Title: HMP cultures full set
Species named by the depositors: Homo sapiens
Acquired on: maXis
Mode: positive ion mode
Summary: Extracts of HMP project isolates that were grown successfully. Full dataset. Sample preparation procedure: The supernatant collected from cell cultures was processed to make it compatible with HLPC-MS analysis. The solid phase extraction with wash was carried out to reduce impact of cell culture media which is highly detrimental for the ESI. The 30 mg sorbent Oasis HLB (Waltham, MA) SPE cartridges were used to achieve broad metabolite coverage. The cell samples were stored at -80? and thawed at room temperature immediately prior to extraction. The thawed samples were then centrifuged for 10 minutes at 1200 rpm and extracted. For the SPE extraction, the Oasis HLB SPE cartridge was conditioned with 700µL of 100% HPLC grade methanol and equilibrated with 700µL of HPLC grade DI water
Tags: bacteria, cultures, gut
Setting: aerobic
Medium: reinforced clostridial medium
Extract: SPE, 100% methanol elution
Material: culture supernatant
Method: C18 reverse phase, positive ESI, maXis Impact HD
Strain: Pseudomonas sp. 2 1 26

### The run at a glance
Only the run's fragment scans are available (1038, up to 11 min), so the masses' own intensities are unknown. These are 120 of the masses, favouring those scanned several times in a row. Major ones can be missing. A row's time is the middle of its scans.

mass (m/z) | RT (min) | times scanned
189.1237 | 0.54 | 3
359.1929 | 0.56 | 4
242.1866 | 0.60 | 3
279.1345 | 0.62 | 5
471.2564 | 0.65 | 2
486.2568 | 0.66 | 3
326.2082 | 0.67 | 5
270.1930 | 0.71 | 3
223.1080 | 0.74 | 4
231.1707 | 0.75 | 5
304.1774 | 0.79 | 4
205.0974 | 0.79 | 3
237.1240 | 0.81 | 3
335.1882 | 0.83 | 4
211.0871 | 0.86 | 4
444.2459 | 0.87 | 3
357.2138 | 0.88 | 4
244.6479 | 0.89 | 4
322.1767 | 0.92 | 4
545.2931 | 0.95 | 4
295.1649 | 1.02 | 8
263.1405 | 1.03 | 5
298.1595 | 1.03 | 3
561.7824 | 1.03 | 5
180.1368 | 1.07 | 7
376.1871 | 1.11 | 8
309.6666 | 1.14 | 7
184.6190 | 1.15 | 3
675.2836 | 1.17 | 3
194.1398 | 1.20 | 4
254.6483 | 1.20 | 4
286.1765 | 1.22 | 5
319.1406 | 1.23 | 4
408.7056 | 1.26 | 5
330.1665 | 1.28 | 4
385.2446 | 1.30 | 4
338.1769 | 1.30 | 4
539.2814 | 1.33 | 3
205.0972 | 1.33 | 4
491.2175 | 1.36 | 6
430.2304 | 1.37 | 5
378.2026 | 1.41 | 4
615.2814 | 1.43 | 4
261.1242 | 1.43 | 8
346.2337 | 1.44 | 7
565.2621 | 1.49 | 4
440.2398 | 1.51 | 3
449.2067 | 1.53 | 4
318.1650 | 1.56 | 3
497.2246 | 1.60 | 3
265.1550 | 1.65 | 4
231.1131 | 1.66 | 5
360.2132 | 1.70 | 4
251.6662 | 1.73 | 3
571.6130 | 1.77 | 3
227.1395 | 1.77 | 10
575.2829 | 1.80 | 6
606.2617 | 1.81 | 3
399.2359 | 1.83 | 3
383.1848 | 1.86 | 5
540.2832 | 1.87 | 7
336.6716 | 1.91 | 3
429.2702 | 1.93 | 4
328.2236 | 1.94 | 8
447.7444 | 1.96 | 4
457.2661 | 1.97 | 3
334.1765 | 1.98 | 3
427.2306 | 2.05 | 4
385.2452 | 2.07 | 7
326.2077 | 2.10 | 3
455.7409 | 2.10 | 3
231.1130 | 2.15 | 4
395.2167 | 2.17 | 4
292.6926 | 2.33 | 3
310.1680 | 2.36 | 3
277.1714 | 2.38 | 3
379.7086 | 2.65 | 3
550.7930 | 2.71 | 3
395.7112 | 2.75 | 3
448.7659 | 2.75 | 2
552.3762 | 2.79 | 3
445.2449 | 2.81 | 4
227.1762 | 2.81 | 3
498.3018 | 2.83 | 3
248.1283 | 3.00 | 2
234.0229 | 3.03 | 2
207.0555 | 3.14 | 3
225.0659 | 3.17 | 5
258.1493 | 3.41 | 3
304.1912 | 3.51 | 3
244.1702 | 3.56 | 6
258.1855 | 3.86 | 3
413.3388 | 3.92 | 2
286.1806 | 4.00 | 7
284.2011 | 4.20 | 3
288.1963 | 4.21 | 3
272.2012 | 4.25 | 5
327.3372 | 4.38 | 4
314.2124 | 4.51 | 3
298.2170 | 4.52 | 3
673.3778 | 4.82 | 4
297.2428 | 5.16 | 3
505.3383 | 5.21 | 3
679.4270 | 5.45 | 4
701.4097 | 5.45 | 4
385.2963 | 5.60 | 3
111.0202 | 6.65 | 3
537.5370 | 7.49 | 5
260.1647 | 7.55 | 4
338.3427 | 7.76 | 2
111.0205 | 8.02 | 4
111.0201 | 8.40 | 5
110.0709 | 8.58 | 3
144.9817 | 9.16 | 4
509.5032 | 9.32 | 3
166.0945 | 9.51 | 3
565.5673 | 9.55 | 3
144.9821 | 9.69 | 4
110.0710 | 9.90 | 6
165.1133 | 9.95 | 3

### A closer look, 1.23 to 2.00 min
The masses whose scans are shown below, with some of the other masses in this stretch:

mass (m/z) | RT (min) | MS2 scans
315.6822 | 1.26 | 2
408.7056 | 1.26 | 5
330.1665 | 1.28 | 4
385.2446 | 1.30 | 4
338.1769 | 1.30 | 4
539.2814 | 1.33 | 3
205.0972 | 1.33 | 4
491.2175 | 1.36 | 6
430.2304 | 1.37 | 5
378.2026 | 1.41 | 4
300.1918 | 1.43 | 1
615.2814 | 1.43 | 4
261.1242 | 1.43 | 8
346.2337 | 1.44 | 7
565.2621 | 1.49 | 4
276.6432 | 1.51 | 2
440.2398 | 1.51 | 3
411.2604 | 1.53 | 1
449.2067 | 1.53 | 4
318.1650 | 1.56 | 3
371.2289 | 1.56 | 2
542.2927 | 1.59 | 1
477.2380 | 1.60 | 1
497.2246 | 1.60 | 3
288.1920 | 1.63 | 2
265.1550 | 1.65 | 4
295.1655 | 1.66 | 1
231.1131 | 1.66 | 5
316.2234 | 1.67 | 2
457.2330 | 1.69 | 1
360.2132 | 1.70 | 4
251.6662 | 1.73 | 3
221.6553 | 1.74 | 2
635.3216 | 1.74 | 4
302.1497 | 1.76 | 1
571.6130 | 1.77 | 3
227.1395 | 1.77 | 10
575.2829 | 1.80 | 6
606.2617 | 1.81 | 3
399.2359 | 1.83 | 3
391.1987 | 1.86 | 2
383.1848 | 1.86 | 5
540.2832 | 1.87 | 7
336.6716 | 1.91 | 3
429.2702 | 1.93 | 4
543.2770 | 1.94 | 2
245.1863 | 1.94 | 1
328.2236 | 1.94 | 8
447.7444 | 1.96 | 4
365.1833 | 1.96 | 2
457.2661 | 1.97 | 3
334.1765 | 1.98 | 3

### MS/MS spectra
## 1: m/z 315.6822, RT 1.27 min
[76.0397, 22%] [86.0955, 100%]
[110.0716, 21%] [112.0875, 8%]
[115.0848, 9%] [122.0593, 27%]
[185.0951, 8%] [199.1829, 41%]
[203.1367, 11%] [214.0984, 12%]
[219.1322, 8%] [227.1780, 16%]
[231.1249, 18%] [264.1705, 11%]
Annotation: Fragments with one fitting formula: 110.0716 C5H8N3+, 76.0397 C2H6NO2+. Formula: undetermined. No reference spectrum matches.

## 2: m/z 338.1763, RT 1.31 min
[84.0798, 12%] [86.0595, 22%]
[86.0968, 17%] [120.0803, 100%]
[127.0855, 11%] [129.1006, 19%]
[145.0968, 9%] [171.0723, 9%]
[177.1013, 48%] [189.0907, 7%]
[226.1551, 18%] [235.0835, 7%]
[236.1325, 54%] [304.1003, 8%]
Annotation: Fragments with one fitting formula: 86.0968 C5H12N+, 86.0595 C4H8NO+. Formula: undetermined. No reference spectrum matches.

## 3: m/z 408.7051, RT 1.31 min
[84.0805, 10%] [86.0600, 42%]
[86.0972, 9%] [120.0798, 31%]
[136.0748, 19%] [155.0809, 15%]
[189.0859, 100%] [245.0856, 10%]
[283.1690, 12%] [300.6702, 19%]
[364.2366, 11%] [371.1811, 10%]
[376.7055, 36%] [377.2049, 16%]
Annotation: Fragments with one fitting formula: 86.0600 C4H8NO+, 84.0805 C5H10N+. Formula: undetermined. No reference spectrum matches.

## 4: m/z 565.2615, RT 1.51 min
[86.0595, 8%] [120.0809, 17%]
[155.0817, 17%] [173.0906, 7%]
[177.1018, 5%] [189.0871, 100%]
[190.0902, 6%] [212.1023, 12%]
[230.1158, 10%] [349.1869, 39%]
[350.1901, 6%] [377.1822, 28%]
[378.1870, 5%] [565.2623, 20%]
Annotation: Best ion formula, uncertain: C25H37N6O9+. This scan alone may not settle the call. Estimated probability 0.51.

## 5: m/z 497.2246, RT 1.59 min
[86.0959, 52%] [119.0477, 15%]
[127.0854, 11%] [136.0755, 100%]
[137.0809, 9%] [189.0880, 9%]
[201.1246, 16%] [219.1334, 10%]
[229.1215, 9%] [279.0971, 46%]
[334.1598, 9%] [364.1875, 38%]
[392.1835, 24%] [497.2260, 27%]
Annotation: Ion C22H33N4O9+, likely [M+H]+ of C22H32N4O9; structure open. Estimated probability 0.97.
Chance of each structure for C22H32N4O9 [M+H]+:
CCC(C)C(NC(=O)C(CC(=O)O)NC(=O)C(N)Cc1ccc(O)cc1)C(=O)NC(CO)C(=O)O (in silico), p=0.09
CC(C)CC(NC(=O)C(CC(=O)O)NC(=O)C(N)Cc1ccc(O)cc1)C(=O)NC(CO)C(=O)O (in silico), p=0.04
not listed, p=0.87

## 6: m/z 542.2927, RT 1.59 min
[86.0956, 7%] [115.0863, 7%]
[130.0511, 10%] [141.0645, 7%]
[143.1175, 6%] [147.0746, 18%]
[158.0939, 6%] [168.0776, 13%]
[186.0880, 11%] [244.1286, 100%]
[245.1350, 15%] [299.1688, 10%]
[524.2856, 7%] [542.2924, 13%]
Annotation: Fragment formulas: 244.1286 C10H18N3O4+, 186.0880 C7H12N3O3+. Ion C23H40N7O8+, likely [M+H]+ of C23H39N7O8; structure open. Estimated probability 0.93. Likely class: Polypeptides.
Chance of each structure for C23H39N7O8 [M+H]+:
CC(C)CC(NC(=O)CNC(=O)C(N)CCC(N)=O)C(=O)N1CCCC1C(=O)NC(CCC(N)=O)C(=O)O (in silico), p=0.10
CCC(C)C(NC(=O)CNC(=O)C(N)CCC(N)=O)C(=O)N1CCCC1C(=O)NC(CCC(N)=O)C(=O)O (in silico), p=0.03
not listed, p=0.87

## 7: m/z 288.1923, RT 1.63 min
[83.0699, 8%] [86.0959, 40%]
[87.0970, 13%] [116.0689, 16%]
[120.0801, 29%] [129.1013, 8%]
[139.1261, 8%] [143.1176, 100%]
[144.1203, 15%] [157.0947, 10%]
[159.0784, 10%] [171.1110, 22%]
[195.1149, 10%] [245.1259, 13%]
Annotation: Ion C13H26N3O4+, likely [M+H]+ of C13H25N3O4; structure open. Estimated probability 0.81.
Chance of each structure for C13H25N3O4 [M+H]+:
Gly-Ile-Val, CCC(C)C(NC(=O)CN)C(=O)NC(C(=O)O)C(C)C, p=0.15
Gly-Leu-Val, CC(C)CC(NC(=O)CN)C(=O)NC(C(=O)O)C(C)C, p=0.14
Leu-Gly-Val, CC(C)CC(N)C(=O)NCC(=O)NC(C(=O)O)C(C)C, p=0.07
not listed, p=0.64

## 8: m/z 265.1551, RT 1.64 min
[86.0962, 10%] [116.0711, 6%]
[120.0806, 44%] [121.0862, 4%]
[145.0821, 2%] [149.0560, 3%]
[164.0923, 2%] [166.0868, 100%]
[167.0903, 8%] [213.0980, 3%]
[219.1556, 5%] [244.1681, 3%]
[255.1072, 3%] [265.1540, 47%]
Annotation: Ion C14H21N2O3+, likely [M+H]+ of C14H20N2O3; structure open. This scan alone may not settle the call. Estimated probability 0.77.

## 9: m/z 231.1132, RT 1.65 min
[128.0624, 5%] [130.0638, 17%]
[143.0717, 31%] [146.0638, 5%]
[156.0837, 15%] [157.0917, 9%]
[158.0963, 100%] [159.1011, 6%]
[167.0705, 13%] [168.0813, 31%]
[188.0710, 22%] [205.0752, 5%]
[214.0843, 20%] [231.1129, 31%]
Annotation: [M+H]+ of C13H14N2O2, probably Tetrahydroharman-3-carboxylic acid, CC1NC(C(=O)O)Cc2c1[nH]c1ccccc21. Estimated probability 0.80. Likely class: Harmala alkaloids. This scan alone may not settle the call.
Chance of each structure for C13H14N2O2 [M+H]+:
Tetrahydroharman-3-carboxylic acid, CC1NC(C(=O)O)Cc2c1[nH]c1ccccc21, p=0.80
not listed, p=0.20

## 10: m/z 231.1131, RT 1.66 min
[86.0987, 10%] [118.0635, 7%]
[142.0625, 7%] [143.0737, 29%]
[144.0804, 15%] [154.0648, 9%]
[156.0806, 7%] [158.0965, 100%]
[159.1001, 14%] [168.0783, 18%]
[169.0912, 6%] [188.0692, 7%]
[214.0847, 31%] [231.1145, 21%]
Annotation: [M+H]+ of C13H14N2O2; best candidate, uncertain: Tetrahydroharman-3-carboxylic acid, CC1NC(C(=O)O)Cc2c1[nH]c1ccccc21. Estimated probability 0.68. Likely class: Harmala alkaloids. This scan alone may not settle the call.
Chance of each structure for C13H14N2O2 [M+H]+:
Tetrahydroharman-3-carboxylic acid, CC1NC(C(=O)O)Cc2c1[nH]c1ccccc21, p=0.68
CC1c2c([nH]c3ccccc23)CNC1C(=O)O, p=0.03
not listed, p=0.29

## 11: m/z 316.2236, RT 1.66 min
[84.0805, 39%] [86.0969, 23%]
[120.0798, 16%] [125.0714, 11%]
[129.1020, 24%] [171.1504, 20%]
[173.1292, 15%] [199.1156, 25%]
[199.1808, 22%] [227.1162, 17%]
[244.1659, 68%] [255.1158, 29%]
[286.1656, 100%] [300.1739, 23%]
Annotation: Fragment formulas: 244.1659 C11H22N3O3+, 129.1020 C6H13N2O+, 86.0969 C5H12N+, 84.0805 C5H10N+. Ion C15H30N3O4+, likely [M+H]+ of C15H29N3O4; structure open. Estimated probability 0.97.

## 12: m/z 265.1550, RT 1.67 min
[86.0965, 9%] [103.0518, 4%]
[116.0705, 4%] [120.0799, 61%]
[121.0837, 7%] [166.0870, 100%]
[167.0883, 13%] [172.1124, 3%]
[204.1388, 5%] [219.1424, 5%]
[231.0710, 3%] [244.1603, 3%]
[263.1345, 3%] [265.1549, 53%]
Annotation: Ion C14H21N2O3+, likely [M+H]+ of C14H20N2O3; structure open. Estimated probability 0.76. Likely class: Carboxylic acids and derivatives. This scan alone may not settle the call.
Chance of each structure for C14H20N2O3 [M+H]+:
2-(5-aminopentanoylamino)-3-phenylpropanoic acid, NCCCCC(=O)NC(Cc1ccccc1)C(=O)O, p=0.13
Valylphenylalanine, CC(C)C(N)C(=O)NC(Cc1ccccc1)C(=O)O, p=0.06
not listed, p=0.81

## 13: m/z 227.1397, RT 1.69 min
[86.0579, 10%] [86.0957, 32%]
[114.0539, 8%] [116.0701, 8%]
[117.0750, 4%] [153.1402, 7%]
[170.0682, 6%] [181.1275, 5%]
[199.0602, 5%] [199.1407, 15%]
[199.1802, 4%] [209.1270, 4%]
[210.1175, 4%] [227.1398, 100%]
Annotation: Assigned product ions: 116.0701 C5H10NO2+, 114.0539 C5H8NO2+, 86.0957 C5H12N+. Composition C11H19N2O3+; not identified further.

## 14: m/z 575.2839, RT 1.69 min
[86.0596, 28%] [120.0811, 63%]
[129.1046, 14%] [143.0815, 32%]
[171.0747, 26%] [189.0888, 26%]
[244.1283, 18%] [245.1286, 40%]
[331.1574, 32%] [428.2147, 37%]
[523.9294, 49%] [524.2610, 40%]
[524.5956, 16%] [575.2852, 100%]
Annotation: [M+H]+ of C27H38N6O8; a weak lead is NC(=O)CCC(NC(=O)C1CCCN1C(=O)C1CCCN1C(=O)C(N)Cc1ccccc1)C(=O)NC(CO)C(=O)O or something close to it. Estimated probability 0.70. Likely class: Polypeptides. This scan alone may not settle the call.

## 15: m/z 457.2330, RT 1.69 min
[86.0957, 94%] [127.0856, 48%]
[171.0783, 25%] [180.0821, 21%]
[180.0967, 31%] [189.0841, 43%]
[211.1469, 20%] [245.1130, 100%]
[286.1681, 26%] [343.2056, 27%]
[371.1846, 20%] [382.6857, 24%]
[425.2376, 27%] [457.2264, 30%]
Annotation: Formula: undetermined. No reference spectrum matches.

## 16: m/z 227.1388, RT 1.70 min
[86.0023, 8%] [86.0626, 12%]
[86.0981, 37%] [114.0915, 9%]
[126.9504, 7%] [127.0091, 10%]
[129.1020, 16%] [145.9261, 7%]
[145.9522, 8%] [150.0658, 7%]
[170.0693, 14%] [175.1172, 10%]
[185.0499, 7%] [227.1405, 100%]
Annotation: Fragments with one fitting formula: 129.1020 C6H13N2O+, 114.0915 C6H12NO+. Formula: undetermined. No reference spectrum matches.

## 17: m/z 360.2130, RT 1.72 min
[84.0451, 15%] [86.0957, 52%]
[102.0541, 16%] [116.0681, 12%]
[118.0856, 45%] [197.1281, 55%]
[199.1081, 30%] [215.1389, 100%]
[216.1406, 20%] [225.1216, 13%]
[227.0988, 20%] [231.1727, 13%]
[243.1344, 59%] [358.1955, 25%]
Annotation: Fragment formulas: 243.1344 C11H19N2O4+, 215.1389 C10H19N2O3+, 197.1281 C10H17N2O2+. Ion C16H30N3O6+, likely [M+H]+ of C16H29N3O6; structure open. Estimated probability 0.98.
Chance of each structure for C16H29N3O6 [M+H]+:
Glu-Ile-Val, CCC(C)C(NC(=O)C(N)CCC(=O)O)C(=O)NC(C(=O)O)C(C)C, p=0.08
Glu-Leu-Val, CC(C)CC(NC(=O)C(N)CCC(=O)O)C(=O)NC(C(=O)O)C(C)C, p=0.07
not listed, p=0.85

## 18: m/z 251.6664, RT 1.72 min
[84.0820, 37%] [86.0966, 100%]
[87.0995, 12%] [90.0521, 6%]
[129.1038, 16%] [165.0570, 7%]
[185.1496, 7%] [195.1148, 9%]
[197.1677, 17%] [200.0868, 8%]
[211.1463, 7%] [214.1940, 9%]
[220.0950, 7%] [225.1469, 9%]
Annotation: Formula: undetermined. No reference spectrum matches.

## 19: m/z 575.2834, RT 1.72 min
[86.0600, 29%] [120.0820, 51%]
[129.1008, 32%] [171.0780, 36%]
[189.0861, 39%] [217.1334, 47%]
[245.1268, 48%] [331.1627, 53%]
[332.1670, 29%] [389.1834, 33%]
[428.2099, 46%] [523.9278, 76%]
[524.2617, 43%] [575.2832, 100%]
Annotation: Composition C27H39N6O8+; not identified further. Estimated probability 0.96. Likely class: Polypeptides. This scan alone may not settle the call.

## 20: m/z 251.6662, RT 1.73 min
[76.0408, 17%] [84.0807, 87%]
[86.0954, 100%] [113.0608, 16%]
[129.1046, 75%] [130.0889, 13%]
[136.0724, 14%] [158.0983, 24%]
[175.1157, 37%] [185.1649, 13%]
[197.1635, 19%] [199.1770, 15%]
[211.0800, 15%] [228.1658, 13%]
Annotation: Formula: undetermined. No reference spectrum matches.

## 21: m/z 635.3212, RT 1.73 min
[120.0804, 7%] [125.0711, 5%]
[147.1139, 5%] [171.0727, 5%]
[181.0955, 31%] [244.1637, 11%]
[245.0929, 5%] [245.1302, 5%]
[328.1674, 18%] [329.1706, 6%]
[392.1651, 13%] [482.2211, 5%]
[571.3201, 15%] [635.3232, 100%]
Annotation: Fragments with one fitting formula: 125.0711 C6H9N2O+. Formula: undetermined. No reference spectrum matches.

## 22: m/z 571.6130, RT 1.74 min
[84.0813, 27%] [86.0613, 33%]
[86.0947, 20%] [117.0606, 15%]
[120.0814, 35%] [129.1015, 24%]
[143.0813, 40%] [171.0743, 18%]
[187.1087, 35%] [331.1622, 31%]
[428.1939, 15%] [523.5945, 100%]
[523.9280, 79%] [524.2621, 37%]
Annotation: Fragments with one fitting formula: 143.0813 C6H11N2O2+, 84.0813 C5H10N+. Formula: undetermined. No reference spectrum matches.

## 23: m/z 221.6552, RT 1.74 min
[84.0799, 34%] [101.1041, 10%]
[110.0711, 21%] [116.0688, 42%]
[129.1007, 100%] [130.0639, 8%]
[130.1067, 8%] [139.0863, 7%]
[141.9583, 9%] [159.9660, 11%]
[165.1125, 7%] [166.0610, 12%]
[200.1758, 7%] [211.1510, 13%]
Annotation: Formula: undetermined. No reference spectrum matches.

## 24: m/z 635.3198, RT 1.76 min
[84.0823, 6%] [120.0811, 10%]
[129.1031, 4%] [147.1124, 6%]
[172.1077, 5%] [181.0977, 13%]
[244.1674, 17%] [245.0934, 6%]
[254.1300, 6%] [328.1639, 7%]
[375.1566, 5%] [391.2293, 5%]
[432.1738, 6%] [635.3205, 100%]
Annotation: Fragments with one fitting formula: 172.1077 C7H14N3O2+, 147.1124 C6H15N2O2+. Formula: undetermined. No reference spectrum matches.

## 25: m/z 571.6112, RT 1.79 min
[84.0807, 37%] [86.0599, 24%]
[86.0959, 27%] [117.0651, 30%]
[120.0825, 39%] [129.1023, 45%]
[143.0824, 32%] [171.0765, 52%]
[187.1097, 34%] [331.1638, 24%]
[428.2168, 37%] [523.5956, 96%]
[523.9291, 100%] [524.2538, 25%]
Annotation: Fragments with one fitting formula: 171.0765 C7H11N2O3+, 129.1023 C6H13N2O+, 86.0959 C5H12N+, 86.0599 C4H8NO+, 84.0807 C5H10N+. Formula: undetermined. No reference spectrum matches.

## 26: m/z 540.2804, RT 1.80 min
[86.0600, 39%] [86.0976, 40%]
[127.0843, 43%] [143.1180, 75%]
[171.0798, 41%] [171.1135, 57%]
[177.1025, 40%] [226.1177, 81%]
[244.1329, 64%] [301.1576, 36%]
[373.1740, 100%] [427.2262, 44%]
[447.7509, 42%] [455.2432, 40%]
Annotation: Fragments with one fitting formula: 143.1180 C7H15N2O+, 86.0600 C4H8NO+. Formula: undetermined. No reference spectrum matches.

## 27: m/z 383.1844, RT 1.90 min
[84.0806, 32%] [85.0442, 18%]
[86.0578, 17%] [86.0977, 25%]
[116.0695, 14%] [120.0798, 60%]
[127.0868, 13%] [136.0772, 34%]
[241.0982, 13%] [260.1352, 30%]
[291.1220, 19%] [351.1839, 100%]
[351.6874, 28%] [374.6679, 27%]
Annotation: Fragments with one fitting formula: 127.0868 C6H11N2O+, 84.0806 C5H10N+. Formula: undetermined. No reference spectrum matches.

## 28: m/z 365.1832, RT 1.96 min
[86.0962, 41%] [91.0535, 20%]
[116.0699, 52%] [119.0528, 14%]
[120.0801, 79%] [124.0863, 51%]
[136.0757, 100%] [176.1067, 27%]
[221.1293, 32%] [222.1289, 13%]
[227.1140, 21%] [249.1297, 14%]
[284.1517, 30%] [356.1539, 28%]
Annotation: Fragments with one fitting formula: 136.0757 C8H10NO+, 124.0863 C6H10N3+, 86.0962 C5H12N+. Formula: undetermined. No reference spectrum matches.

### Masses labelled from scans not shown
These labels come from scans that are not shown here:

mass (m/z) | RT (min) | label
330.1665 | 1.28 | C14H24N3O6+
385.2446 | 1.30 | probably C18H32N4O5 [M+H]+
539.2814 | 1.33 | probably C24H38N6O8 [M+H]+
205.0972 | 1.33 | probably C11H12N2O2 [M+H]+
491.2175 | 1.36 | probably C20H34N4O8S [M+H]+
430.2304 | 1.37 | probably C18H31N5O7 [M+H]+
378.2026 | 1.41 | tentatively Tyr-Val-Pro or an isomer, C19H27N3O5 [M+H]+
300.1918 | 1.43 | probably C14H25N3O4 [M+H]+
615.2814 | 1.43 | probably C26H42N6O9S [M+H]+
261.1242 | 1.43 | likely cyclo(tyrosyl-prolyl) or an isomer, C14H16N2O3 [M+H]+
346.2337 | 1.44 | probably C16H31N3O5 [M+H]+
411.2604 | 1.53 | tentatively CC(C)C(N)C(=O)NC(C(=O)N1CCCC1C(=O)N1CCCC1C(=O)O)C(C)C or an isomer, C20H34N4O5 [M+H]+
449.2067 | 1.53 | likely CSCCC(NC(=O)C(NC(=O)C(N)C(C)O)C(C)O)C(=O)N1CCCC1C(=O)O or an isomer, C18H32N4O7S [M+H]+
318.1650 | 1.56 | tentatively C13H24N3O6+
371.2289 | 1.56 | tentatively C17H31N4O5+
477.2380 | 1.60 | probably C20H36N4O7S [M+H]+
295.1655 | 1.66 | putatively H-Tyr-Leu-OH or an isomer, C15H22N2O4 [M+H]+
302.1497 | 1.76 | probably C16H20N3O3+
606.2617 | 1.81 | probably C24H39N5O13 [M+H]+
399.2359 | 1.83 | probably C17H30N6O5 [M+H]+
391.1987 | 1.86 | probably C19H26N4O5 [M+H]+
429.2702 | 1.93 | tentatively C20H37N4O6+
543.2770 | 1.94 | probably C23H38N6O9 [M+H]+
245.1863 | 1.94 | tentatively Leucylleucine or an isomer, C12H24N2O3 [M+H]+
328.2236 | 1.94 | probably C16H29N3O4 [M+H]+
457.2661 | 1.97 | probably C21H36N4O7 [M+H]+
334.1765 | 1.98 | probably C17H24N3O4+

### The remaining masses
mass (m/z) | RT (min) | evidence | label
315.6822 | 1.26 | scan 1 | not assigned
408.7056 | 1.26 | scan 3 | not assigned
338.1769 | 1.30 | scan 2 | not assigned
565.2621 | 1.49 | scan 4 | tentatively C25H37N6O9+
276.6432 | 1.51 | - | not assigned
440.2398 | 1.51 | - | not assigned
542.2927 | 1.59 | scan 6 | probably C23H39N7O8 [M+H]+
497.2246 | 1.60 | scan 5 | probably C22H32N4O9 [M+H]+
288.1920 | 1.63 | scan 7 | probably C13H25N3O4 [M+H]+
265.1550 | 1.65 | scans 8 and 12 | probably C14H20N2O3 [M+H]+
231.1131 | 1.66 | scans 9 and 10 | likely Tetrahydroharman-3-carboxylic acid, C13H14N2O2 [M+H]+
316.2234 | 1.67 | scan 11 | probably C15H29N3O4 [M+H]+
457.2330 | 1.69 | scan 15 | not assigned
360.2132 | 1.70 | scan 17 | probably C16H29N3O6 [M+H]+
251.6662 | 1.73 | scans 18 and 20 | not assigned
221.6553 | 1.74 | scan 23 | not assigned
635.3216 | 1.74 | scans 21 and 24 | not assigned
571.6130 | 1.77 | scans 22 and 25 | not assigned
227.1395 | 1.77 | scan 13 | probably C11H19N2O3+
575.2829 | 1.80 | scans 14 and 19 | tentatively NC(=O)CCC(NC(=O)C1CCCN1C(=O)C1CCCN1C(=O)C(N)Cc1ccccc1)C(=O)NC(CO)C(=O)O or an isomer, C27H38N6O8 [M+H]+
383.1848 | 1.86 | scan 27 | not assigned
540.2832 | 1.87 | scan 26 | not assigned
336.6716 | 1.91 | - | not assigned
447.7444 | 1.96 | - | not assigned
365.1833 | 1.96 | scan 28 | not assigned